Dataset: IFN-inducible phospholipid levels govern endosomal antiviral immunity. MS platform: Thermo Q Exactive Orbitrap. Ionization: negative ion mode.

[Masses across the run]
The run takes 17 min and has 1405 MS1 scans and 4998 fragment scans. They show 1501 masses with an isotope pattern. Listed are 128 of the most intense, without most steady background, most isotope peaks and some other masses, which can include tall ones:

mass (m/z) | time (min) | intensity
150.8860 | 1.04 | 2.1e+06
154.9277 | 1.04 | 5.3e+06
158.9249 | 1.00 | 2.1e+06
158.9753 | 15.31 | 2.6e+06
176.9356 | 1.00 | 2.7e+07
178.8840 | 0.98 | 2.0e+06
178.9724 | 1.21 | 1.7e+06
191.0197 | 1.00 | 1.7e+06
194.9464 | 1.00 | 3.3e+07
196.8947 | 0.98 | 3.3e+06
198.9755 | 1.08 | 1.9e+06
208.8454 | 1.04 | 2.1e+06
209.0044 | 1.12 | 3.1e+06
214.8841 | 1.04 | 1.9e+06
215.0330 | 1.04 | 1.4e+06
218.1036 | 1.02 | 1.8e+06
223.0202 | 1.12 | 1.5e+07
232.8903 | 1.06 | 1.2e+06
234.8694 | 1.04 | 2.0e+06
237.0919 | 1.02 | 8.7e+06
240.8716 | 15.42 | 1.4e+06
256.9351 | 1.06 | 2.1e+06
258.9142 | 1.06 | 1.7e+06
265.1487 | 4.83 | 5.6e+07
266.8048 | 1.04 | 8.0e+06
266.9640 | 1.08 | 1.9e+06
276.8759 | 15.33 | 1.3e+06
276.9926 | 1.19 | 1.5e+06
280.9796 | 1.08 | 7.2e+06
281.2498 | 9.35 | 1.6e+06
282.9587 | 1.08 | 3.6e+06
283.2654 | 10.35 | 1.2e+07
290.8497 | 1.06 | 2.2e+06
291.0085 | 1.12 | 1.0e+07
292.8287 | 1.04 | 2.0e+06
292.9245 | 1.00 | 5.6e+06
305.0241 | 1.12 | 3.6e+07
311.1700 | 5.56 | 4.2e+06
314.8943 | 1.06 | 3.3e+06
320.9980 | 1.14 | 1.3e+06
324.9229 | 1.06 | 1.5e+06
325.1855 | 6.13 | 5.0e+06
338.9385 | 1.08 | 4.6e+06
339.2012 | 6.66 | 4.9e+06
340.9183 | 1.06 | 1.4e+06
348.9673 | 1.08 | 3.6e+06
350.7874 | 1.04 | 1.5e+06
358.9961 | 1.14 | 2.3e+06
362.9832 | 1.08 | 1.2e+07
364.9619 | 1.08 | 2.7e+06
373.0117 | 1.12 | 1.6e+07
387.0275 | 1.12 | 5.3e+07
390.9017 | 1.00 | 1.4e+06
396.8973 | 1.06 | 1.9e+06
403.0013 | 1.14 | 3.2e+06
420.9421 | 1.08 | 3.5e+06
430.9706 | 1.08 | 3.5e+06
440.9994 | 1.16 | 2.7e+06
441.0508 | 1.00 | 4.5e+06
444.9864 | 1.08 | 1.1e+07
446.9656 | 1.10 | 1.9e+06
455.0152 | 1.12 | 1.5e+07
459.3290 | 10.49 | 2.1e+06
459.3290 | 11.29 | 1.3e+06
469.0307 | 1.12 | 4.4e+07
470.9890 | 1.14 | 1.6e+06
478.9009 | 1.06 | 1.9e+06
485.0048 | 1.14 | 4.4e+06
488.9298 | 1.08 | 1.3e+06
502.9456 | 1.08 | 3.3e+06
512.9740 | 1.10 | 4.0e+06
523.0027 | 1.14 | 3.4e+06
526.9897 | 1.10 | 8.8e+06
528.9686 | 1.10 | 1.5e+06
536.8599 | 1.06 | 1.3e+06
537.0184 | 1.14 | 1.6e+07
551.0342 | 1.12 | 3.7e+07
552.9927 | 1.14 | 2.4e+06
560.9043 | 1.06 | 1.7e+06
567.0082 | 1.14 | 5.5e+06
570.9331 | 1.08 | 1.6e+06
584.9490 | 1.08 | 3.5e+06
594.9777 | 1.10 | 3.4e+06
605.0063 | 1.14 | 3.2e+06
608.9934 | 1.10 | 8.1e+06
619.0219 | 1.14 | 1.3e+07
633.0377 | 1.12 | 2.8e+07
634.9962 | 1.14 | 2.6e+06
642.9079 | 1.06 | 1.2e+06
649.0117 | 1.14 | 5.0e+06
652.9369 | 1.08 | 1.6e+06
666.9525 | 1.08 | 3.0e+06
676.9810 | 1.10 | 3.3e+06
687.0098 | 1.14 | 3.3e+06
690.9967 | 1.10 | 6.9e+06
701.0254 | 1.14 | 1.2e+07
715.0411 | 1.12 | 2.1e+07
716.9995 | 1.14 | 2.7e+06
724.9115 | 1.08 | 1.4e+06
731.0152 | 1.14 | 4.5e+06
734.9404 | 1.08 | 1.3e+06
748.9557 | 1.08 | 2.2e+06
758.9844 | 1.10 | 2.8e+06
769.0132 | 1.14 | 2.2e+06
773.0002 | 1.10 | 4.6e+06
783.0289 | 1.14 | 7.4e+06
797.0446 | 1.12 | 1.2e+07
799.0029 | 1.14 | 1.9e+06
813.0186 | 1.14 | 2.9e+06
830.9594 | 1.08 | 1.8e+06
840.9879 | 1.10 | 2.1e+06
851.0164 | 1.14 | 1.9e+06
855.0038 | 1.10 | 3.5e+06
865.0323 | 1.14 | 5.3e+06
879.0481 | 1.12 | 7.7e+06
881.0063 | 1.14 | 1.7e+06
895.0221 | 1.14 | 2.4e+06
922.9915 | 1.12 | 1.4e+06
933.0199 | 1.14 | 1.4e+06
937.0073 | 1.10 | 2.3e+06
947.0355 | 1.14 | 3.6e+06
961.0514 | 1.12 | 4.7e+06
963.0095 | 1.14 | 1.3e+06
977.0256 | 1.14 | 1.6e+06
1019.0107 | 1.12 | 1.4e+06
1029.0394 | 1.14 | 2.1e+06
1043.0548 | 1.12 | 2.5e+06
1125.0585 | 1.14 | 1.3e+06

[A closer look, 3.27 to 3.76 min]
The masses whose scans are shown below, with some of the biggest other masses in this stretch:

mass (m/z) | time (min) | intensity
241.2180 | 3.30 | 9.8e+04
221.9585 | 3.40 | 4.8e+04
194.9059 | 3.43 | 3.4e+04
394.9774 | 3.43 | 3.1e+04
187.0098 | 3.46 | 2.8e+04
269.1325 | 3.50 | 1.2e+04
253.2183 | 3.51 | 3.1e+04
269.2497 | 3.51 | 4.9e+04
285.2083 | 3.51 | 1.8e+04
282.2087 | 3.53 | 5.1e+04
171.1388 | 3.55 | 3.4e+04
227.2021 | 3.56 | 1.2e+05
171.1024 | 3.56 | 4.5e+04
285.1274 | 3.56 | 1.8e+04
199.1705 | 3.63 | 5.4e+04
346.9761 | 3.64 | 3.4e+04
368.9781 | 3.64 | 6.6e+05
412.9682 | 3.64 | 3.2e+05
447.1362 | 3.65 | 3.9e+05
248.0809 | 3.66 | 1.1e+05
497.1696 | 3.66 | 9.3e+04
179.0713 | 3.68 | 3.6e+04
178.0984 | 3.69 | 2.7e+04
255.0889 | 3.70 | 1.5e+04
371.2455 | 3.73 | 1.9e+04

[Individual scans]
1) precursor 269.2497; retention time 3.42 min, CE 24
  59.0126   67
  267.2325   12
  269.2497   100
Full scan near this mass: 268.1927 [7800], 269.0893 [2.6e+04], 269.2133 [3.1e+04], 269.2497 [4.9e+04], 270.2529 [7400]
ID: The ion is C17H33O2-.
Fragment ions: m/z 59.0126 C2H3O2-; m/z 269.2497 C17H33O2- precursor

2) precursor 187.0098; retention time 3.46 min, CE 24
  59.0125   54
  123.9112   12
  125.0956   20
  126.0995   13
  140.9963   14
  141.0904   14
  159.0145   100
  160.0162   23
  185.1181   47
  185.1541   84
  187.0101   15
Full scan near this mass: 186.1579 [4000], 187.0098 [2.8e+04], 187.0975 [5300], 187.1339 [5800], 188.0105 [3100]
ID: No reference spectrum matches. No confident formula. Mass differences fit CO to 159.0145.

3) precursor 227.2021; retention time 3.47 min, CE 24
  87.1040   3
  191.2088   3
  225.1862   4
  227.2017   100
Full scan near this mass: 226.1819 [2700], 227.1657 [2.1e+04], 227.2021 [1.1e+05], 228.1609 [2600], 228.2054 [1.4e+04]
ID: Tentative composition C14H27O2-.

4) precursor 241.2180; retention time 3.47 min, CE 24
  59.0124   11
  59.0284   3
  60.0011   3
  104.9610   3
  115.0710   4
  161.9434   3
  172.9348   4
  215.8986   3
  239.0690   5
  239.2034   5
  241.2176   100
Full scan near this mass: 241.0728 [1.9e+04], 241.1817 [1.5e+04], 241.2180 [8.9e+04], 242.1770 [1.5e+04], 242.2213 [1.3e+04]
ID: Tentative composition C15H29O2-. This scan alone may not settle the call.

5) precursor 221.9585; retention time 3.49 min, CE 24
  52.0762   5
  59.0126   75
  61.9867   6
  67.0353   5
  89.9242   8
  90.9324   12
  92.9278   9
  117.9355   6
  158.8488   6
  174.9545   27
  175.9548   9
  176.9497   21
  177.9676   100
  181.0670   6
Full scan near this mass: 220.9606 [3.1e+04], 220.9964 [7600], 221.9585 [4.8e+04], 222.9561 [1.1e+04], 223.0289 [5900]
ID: Reads as inorganic or metal-containing ion.

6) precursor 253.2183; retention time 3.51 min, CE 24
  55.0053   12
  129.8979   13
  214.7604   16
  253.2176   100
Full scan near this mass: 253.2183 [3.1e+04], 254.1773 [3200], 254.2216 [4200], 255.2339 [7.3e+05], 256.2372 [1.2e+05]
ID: Tentative composition C16H29O2-. This scan alone may not settle the call.

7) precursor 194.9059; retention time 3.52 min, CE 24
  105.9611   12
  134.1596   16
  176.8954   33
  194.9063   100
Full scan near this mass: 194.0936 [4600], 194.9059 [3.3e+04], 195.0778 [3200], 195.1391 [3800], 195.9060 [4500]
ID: Reads as inorganic or metal-containing ion. This scan alone may not settle the call.

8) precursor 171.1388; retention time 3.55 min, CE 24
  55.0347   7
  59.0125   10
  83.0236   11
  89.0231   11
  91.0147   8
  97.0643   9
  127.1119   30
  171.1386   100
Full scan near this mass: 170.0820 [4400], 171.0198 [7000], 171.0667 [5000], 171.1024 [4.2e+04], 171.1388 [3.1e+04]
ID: The ion is C10H19O2-. This scan alone may not settle the call. The spectrum may be mixed.

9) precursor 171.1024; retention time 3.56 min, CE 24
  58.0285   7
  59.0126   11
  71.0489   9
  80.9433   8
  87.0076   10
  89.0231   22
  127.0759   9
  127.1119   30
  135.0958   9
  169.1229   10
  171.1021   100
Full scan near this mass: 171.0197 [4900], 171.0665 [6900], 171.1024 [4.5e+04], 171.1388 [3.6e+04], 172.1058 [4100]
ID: Tentative composition C9H15O3-. This scan alone may not settle the call. The spectrum may be mixed.
Fragment ions: m/z 59.0126 C2H3O2-; m/z 71.0489 C4H7O-; m/z 87.0076 C3H3O3- loss of C6H12; m/z 89.0231 C3H5O3- loss of C6H10; m/z 127.0759 C7H11O2- loss of C2H4O; m/z 127.1119 C8H15O- loss of CO2; m/z 171.1021 C9H15O3- precursor

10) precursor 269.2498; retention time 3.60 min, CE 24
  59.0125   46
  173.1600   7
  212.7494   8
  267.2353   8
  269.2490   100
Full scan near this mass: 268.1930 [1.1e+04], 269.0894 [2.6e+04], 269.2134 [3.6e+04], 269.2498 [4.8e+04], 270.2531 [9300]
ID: The ion is C17H33O2-. This scan alone may not settle the call. The spectrum may be mixed.
Fragment ions: m/z 59.0125 C2H3O2-; m/z 269.2490 C17H33O2- precursor

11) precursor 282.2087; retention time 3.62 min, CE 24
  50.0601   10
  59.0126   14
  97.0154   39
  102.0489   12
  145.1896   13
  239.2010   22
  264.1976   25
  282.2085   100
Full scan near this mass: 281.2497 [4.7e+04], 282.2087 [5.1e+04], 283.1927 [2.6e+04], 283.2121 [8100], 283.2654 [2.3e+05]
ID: The ion is C16H28NO3-.
Fragment ions: m/z 59.0126 C2H3O2-; m/z 239.2010 C15H27O2- loss of HNCO; m/z 264.1976 C16H26NO2- loss of H2O; m/z 282.2085 C16H28NO3- precursor

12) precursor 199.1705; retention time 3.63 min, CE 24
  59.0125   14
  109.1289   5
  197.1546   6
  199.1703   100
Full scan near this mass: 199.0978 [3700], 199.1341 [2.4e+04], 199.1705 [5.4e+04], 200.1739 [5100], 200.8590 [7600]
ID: The ion is C12H23O2-.
Fragment ions: m/z 59.0125 C2H3O2-; m/z 199.1703 C12H23O2- precursor
Possible structures for C12H24O2 [M-H]- (probability): 0.25 Decyl acetate, CCCCCCCCCCOC(C)=O; 0.75 not listed

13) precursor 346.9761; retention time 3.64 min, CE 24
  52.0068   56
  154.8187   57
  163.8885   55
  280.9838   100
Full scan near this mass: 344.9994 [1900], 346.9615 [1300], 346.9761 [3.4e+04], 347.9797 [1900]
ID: Reads as inorganic or metal-containing ion.

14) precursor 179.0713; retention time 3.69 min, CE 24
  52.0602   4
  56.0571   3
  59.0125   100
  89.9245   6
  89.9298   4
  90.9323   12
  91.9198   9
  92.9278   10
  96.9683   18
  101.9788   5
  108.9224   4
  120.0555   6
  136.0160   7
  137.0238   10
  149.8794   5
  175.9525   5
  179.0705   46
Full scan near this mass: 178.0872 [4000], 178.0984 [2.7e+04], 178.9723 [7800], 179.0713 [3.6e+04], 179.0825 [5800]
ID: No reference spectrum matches. Candidate ion formulas, none certain: C10H11O3- 0.90. If right, neutral C10H12O3, [M-H]-. Under C10H11O3-: fragment formulas: 137.0238 C7H5O3-, 59.0125 C2H3O2-. The spectrum may be mixed.

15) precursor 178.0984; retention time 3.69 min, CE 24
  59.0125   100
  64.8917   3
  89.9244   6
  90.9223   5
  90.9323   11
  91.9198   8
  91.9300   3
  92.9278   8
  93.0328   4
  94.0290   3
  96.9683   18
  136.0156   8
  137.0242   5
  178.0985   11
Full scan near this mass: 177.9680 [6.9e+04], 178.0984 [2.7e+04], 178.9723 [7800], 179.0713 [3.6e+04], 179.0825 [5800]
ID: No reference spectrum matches. Candidate ion formulas, none certain: C9H12N3O- 0.27. The spectrum may be mixed.

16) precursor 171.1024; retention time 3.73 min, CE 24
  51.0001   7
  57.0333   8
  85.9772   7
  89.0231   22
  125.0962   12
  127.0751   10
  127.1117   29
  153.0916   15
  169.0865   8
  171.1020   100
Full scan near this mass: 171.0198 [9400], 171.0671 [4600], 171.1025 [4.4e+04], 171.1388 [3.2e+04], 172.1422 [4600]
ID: The ion is C9H15O3-.
Fragment ions: m/z 57.0333 C3H5O-; m/z 89.0231 C3H5O3- loss of C6H10; m/z 125.0962 C8H13O- loss of CH2O2; m/z 127.1117 C8H15O- loss of CO2; m/z 153.0916 C9H13O2- loss of H2O; m/z 171.1020 C9H15O3- precursor

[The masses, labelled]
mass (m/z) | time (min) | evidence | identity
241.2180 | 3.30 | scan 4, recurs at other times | tentatively C15H29O2- (perhaps background, or a peak's tail)
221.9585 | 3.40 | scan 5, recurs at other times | probably an inorganic or metal-containing ion (perhaps background, or a peak's tail)
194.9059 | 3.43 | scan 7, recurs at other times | probably an inorganic or metal-containing ion (perhaps background, or a peak's tail)
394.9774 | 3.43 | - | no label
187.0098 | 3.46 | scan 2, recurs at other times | no label (perhaps background, or a peak's tail)
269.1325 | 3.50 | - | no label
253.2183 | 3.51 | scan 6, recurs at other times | tentatively C16H29O2- (perhaps background, or a peak's tail)
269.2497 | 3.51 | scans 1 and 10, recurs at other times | C17H33O2- (perhaps background, or a peak's tail)
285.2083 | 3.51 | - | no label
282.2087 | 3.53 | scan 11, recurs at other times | C16H28NO3- (perhaps background, or a peak's tail)
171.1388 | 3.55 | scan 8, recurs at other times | probably C10H19O2- (the spectrum may be mixed) (perhaps background, or a peak's tail)
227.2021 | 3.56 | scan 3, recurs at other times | tentatively C14H27O2- (perhaps background, or a peak's tail)
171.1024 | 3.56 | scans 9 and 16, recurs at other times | tentatively C9H15O3- (the spectrum may be mixed) (perhaps background, or a peak's tail)
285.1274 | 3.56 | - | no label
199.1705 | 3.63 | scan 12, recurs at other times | C12H23O2- (perhaps background, or a peak's tail)
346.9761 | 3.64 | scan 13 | probably an inorganic or metal-containing ion
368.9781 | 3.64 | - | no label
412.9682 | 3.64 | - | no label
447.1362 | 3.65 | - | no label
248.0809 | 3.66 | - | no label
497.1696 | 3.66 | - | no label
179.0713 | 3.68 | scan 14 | no label
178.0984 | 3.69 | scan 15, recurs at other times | no label (perhaps background, or a peak's tail)
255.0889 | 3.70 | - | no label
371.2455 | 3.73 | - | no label